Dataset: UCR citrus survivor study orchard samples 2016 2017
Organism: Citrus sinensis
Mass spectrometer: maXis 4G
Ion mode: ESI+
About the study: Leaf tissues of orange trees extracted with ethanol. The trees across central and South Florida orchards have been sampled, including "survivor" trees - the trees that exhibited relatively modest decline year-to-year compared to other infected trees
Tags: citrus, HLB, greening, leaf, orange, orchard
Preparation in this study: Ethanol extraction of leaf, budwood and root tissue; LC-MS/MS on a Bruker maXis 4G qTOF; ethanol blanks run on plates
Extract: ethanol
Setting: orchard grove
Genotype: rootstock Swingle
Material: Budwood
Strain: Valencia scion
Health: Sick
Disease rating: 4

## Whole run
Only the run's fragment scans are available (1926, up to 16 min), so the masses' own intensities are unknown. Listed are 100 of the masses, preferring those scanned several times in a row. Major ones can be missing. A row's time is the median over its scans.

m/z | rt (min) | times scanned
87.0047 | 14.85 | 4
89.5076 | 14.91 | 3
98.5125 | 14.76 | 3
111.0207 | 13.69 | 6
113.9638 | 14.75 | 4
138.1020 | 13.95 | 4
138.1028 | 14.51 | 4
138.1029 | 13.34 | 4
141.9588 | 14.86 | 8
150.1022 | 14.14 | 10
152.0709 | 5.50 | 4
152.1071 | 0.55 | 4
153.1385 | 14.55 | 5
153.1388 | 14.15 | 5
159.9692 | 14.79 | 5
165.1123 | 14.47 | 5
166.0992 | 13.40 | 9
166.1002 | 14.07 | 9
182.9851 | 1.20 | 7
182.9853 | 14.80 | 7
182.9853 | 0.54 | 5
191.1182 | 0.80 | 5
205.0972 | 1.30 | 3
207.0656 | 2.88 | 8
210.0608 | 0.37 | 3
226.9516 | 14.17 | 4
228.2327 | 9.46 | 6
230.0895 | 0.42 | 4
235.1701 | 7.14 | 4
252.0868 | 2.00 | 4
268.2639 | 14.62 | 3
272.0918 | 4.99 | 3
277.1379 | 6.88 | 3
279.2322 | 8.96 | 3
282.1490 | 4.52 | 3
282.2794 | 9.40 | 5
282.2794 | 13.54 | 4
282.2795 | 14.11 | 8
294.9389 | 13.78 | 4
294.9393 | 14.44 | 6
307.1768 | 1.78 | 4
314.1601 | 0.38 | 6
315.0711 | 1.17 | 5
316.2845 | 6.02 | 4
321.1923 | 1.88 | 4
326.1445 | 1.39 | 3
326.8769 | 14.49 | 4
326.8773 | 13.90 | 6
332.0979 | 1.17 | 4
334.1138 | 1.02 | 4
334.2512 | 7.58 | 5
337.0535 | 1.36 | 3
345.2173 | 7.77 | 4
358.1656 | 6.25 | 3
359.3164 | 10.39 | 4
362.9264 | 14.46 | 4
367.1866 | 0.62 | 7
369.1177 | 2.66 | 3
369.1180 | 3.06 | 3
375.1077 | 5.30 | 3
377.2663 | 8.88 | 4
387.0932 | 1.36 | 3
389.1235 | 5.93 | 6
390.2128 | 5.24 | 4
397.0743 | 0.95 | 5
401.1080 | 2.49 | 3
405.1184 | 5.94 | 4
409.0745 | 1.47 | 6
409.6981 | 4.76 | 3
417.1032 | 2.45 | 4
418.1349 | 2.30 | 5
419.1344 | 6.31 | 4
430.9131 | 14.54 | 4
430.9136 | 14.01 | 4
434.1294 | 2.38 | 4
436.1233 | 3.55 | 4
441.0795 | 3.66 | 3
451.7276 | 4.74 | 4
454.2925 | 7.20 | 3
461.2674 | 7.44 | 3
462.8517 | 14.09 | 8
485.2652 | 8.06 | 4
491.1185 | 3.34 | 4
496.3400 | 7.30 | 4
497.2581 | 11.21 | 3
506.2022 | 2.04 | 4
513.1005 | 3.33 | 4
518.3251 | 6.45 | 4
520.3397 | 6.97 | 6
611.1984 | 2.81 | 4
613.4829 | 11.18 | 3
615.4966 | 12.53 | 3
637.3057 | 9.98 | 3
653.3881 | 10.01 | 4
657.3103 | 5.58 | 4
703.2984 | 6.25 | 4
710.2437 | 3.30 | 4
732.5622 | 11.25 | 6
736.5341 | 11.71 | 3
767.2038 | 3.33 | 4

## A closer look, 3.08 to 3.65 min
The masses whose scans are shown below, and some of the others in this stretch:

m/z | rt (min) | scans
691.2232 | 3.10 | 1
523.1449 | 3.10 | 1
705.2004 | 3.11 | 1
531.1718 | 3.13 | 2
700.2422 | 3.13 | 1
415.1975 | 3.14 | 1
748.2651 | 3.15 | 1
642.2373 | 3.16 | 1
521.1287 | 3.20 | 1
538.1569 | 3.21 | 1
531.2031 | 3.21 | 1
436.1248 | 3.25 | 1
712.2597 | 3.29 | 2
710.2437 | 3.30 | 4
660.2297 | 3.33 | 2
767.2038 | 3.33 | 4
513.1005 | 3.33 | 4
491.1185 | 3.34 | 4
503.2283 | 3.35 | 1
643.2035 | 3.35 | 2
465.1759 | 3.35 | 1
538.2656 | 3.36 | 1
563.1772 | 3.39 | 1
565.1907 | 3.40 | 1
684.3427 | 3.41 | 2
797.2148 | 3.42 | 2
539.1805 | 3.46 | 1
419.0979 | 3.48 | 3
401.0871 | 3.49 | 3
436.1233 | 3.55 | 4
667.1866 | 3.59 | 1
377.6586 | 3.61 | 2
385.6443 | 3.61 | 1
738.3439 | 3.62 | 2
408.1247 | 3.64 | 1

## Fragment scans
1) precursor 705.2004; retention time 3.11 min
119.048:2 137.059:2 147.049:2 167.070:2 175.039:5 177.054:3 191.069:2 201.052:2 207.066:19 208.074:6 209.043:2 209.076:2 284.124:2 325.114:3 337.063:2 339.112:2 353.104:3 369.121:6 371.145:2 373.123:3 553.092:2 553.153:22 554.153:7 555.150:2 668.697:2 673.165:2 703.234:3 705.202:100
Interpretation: C31H38NaO17+; most likely C31H38O17 as [M+Na]+. No structure assigned. Another ion of the same compound would help confirm this.
Peak assignments:
119.048 C6H8NaO+
167.070 C9H11O3+
175.039 C10H7O3+
201.052 C10H10NaO3+
207.066 C11H11O4+
325.114 C12H21O10+
369.121 C17H21O9+
705.202 C31H38NaO17+ precursor

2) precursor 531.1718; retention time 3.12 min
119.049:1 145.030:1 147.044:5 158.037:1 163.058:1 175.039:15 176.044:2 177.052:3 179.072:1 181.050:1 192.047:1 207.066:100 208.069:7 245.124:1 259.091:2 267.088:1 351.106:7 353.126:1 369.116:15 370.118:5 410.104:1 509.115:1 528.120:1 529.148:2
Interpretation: Composition C23H31O14+; not identified further.
Peak assignments:
147.044 C9H7O2+
175.039 C10H7O3+
207.066 C11H11O4+
351.106 C17H19O8+
369.116 C17H21O9+

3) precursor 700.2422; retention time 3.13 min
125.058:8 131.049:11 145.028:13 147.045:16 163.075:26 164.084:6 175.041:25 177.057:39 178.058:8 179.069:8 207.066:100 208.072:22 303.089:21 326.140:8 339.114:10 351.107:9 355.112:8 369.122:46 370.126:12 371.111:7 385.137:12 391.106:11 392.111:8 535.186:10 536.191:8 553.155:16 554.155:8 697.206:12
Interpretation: Comes out with scan 1, and the two masses fit one molecule, C31H38O17, as [M+Na]+ there and [M+NH4]+ here. The ion is then C31H42NO17+.
Peak assignments:
131.049 C9H7O+
145.028 C9H5O2+
147.045 C9H7O2+
163.075 C10H11O2+
175.041 C10H7O3+
179.069 C10H11O3+
207.066 C11H11O4+
303.089 C16H15O6+
326.140 C19H20NO4+
351.107 C17H19O8+
355.112 C27H15O+
371.111 C20H19O7+
536.191 C29H30NO9+
553.155 C25H29O14+
554.155 C24H28NO14+

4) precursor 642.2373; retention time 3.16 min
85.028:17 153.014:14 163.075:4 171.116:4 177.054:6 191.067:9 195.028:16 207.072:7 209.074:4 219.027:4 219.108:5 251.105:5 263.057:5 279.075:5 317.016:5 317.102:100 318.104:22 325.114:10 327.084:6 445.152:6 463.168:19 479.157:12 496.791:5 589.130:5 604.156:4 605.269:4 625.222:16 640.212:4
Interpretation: Likely Methyl hesperidin, COc1ccc(C2CC(=O)c3c(O)cc(OC4OC(COC5OC(C)C(O)C(O)C5O)C(O)C(O)C4O)cc3O2)cc1OC or a close isomer (C29H36O15, [M+NH4]+).
Peak assignments:
85.028 C4H5O2+
163.075 C10H11O2+
171.116 C13H15+
177.054 C10H9O3+
195.028 C9H7O5+
251.105 C17H15O2+
263.057 C13H11O6+
317.016 C11H9O11+
317.102 C17H17O6+
325.114 C12H21O10+
327.084 C18H15O6+
463.168 C16H31O15+
479.157 C23H27O11+
Candidates for C29H36O15 [M+NH4]+, with the chance of each:
Methyl hesperidin, COc1ccc(C2CC(=O)c3c(O)cc(OC4OC(COC5OC(C)C(O)C(O)C5O)C(O)C(O)C4O)cc3O2)cc1OC, p=25%
COc1ccc(C2CC(=O)c3c(O)cc(OC4OC(CO)C(O)C(O)C4OC4OC(C)C(O)C(O)C4O)cc3O2)cc1OC (in silico), p=8%
Hesperidin methylchalcone, COc1ccc(C=CC(=O)c2c(O)cc(OC3OC(COC4OC(C)C(O)C(O)C4O)C(O)C(O)C3O)cc2OC)cc1O, p=3%
other, p=64%

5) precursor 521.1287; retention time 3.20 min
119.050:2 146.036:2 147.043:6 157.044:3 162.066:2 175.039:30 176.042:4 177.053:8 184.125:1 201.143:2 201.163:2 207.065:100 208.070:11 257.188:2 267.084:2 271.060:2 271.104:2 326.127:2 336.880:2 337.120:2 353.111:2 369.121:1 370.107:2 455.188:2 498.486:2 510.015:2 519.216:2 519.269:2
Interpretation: Composition C24H25O13+; not identified further.
Peak assignments:
147.043 C9H7O2+
175.039 C10H7O3+
207.065 C11H11O4+

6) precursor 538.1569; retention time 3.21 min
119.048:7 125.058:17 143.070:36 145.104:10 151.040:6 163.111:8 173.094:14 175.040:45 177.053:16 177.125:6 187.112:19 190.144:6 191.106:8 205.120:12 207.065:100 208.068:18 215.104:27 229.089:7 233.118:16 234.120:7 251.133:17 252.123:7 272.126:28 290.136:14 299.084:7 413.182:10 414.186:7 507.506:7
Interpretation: Tentative composition C24H28NO13+.
Peak assignments:
125.058 C7H9O2+
143.070 C7H11O3+
151.040 C8H7O3+
163.111 C11H15O+
175.040 C10H7O3+
177.053 C10H9O3+
187.112 C13H15O+
190.144 C9H20NO3+
191.106 C12H15O2+
207.065 C11H11O4+
233.118 C14H17O3+
252.123 C13H18NO4+
272.126 C16H18NO3+

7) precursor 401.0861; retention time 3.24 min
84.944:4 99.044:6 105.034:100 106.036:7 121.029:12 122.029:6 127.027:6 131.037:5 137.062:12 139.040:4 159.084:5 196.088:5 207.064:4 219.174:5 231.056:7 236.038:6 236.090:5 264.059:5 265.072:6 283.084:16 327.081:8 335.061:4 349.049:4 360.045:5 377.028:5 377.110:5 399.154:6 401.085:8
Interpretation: Composition C20H17O9+; not identified further. Another ion of the same compound would help confirm this.
Peak assignments:
99.044 C5H7O2+
105.034 C7H5O+
121.029 C7H5O2+
139.040 C7H7O3+
207.064 C11H11O4+
265.072 C13H13O6+
401.085 C20H17O9+ precursor

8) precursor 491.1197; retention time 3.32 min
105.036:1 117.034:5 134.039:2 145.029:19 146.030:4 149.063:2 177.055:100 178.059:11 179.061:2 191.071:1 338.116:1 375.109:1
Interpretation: Composition C23H23O12+; not identified further.
Peak assignments:
117.034 C8H5O+
145.029 C9H5O2+
177.055 C10H9O3+

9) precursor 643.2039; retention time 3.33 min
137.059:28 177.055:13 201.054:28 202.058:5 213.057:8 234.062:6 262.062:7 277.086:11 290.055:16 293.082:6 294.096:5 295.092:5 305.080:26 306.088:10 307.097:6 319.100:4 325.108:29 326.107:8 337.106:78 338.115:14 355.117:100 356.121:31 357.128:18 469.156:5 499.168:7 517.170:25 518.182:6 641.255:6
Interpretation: Composition C32H35O14+; not identified further.
Peak assignments:
137.059 C8H9O2+
177.055 C10H9O3+
201.054 C12H9O3+
277.086 C18H13O3+
293.082 C18H13O4+
305.080 C19H13O4+
307.097 C19H15O4+
319.100 C20H15O4+
325.108 C19H17O5+
337.106 C20H17O5+
355.117 C20H19O6+
517.170 C26H29O11+

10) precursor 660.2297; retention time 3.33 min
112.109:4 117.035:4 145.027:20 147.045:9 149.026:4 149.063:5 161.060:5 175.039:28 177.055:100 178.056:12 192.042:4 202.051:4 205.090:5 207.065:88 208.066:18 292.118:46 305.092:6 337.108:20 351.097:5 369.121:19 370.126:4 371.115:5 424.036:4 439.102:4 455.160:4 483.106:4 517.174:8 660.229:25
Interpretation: C32H38NO14+; most likely C32H37NO14 as [M+H]+. No structure assigned.
Peak assignments:
145.027 C9H5O2+
147.045 C9H7O2+
161.060 C10H9O2+
175.039 C10H7O3+
177.055 C10H9O3+
202.051 C11H8NO3+
207.065 C11H11O4+
292.118 C15H18NO5+
337.108 C20H17O5+
371.115 C20H19O7+
660.229 C32H38NO14+ precursor

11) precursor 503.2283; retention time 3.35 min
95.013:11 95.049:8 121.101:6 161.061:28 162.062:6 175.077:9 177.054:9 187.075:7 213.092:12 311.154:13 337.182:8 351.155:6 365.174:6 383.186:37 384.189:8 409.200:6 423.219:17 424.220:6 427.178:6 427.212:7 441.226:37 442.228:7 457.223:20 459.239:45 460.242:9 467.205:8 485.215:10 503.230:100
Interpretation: C27H35O9+; most likely C27H34O9 as [M+H]+. No structure assigned.
Peak assignments:
95.013 C5H3O2+
95.049 C6H7O+
121.101 C9H13+
161.061 C10H9O2+
177.054 C10H9O3+
187.075 C12H11O2+
213.092 C14H13O2+
337.182 C22H25O3+
365.174 C23H25O4+
383.186 C23H27O5+
409.200 C25H29O5+
423.219 C26H31O5+
427.178 C24H27O7+
427.212 C25H31O6+
441.226 C26H33O6+
457.223 C26H33O7+
459.239 C26H35O7+
467.205 C27H31O7+
485.215 C27H33O8+
503.230 C27H35O9+ precursor

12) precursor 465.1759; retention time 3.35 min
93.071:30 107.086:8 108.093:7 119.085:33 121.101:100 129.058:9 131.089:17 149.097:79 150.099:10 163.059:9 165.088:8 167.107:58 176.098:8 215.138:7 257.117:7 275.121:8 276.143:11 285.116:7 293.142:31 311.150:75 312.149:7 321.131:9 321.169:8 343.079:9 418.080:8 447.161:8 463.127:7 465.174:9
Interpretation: C23H29O10+; most likely C23H28O10 as [M+H]+. No structure assigned.
Peak assignments:
93.071 C7H9+
107.086 C8H11+
119.085 C9H11+
121.101 C9H13+
149.097 C10H13O+
163.059 C6H11O5+
167.107 C10H15O2+
257.117 C16H17O3+
285.116 C10H21O9+
311.150 C16H23O6+
321.131 C17H21O6+
321.169 C18H25O5+
465.174 C23H29O10+ precursor

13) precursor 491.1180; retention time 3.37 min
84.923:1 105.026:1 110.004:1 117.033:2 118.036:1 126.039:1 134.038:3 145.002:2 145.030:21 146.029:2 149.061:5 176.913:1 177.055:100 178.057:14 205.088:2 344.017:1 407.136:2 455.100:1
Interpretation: Composition C23H23O12+; not identified further.
Peak assignments:
145.030 C9H5O2+
149.061 C9H9O2+
177.055 C10H9O3+

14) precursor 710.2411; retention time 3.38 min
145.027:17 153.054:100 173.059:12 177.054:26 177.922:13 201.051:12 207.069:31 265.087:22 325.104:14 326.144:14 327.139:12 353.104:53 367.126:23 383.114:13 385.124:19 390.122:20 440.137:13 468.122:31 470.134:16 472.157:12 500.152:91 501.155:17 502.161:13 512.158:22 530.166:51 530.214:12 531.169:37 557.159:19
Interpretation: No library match. Candidate ion formulas, none certain: C29H45NO17P+, score 0.16.

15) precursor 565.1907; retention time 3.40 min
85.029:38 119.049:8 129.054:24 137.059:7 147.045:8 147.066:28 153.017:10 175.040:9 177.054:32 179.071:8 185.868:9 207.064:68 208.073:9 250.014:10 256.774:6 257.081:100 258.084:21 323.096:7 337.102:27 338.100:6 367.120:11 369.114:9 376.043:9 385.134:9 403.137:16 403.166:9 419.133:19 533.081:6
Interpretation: C27H33O13+; most likely C27H32O13 as [M+H]+. No structure assigned.
Peak assignments:
85.029 C4H5O2+
119.049 C8H7O+
129.054 C6H9O3+
137.059 C8H9O2+
147.045 C9H7O2+
147.066 C6H11O4+
153.017 C7H5O4+
175.040 C10H7O3+
177.054 C10H9O3+
179.071 C10H11O3+
207.064 C11H11O4+
257.081 C15H13O4+
323.096 C12H19O10+
367.120 C21H19O6+
369.114 C24H17O4+
385.134 C14H25O12+
403.137 C21H23O8+
419.133 C21H23O9+
Candidates for C27H32O13 [M+H]+, with the chance of each:
CC1OC(OCC2OC(Oc3cc(O)c4c(c3)OC(c3ccccc3)CC4=O)C(O)C(O)C2O)C(O)C(O)C1O, p=38%
Pinocembrin 7-rhamnosylglucoside, CC1OC(OC2C(Oc3cc(O)c4c(c3)OC(c3ccccc3)CC4=O)OC(CO)C(O)C2O)C(O)C(O)C1O, p=11%
CC1OC(OC2C(O)C(CO)OC(Oc3cc(O)c4c(c3)OC(c3ccccc3)CC4=O)C2O)C(O)C(O)C1O, p=4%
other, p=47%

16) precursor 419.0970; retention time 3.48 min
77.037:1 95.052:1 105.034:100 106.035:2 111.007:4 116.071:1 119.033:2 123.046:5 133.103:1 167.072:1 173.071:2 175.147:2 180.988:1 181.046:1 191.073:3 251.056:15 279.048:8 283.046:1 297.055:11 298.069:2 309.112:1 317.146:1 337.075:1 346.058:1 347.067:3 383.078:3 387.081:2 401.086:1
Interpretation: Tentative composition C20H19O10+.
Peak assignments:
105.034 C7H5O+
251.056 C12H11O6+
279.048 C13H11O7+

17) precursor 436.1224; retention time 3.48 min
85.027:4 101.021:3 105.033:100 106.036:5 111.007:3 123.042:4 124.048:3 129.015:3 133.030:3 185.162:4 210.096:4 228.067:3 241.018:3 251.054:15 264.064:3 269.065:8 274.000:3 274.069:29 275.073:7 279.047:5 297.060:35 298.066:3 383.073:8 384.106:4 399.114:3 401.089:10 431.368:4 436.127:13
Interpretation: Composition C20H22NO10+; not identified further. A better scan would help confirm this.
Peak assignments:
85.027 C4H5O2+
105.033 C7H5O+
251.054 C12H11O6+
269.065 C12H13O7+
274.069 C14H12NO5+
297.060 C13H13O8+
401.089 C20H17O9+
436.127 C20H22NO10+ precursor

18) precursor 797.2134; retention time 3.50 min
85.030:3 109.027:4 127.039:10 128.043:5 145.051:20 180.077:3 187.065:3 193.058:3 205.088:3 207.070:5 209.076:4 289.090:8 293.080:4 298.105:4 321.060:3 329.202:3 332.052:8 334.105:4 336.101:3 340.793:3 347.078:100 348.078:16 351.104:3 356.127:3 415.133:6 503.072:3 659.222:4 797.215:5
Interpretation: C35H41O21+; most likely C35H40O21 as [M+H]+. No structure assigned.
Peak assignments:
127.039 C6H7O3+
145.051 C6H9O4+
289.090 C12H17O8+
293.080 C18H13O4+
347.078 C17H15O8+
415.133 C29H19O3+
797.215 C35H41O21+ precursor

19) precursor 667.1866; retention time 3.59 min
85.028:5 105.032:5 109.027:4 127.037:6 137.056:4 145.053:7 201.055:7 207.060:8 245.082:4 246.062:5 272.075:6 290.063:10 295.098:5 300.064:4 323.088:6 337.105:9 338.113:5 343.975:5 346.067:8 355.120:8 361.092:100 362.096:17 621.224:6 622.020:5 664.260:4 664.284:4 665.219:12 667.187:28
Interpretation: C30H35O17+; most likely C30H34O17 as [M+H]+. No structure assigned.
Peak assignments:
85.028 C4H5O2+
201.055 C12H9O3+
245.082 C14H13O4+
295.098 C18H15O4+
355.120 C20H19O6+
361.092 C18H17O8+
667.187 C30H35O17+ precursor

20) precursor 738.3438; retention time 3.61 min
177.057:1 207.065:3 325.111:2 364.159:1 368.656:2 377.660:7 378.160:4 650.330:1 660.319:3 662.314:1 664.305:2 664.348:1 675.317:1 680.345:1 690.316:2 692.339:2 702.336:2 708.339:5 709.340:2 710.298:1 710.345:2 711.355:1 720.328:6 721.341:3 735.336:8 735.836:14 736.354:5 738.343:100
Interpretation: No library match. No confident formula. Mass differences fit CH2O to 708.339, CH2O2 to 692.339.

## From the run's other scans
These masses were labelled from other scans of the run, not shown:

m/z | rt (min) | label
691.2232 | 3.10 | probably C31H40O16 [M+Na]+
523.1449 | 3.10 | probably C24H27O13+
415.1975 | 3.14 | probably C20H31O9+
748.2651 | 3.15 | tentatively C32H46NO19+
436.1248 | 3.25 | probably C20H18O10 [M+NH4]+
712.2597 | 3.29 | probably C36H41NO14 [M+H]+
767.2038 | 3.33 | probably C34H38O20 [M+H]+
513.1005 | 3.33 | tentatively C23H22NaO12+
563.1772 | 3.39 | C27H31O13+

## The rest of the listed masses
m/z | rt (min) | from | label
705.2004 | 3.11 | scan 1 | probably C31H38O17 [M+Na]+
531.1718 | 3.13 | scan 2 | C23H31O14+
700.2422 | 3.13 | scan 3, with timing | probably [M+NH4]+ of the molecule that gives 705.2004 (C31H38O17)
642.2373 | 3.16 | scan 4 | likely Methyl hesperidin or an isomer, C29H36O15 [M+NH4]+
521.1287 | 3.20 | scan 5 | C24H25O13+
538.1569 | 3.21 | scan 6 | tentatively C24H28NO13+
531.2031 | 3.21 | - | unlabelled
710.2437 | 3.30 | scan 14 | unlabelled
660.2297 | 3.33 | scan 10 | probably C32H37NO14 [M+H]+
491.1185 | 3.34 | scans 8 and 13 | C23H23O12+
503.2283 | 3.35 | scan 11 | probably C27H34O9 [M+H]+
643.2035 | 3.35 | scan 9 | C32H35O14+
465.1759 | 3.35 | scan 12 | probably C23H28O10 [M+H]+
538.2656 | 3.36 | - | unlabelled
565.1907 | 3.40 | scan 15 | probably C27H32O13 [M+H]+
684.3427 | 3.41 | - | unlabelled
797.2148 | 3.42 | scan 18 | probably C35H40O21 [M+H]+
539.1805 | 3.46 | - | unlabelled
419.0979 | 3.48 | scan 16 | tentatively C20H19O10+
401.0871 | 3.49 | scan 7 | probably C20H17O9+
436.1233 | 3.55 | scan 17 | probably C20H22NO10+
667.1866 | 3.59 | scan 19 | probably C30H34O17 [M+H]+
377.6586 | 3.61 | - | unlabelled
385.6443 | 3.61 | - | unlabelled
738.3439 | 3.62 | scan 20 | unlabelled
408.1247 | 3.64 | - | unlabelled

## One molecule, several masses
- At 3.11 min, 2 masses probably come from one molecule, C31H38O17: 705.2004 [M+Na]+ and 700.2422 [M+NH4]+.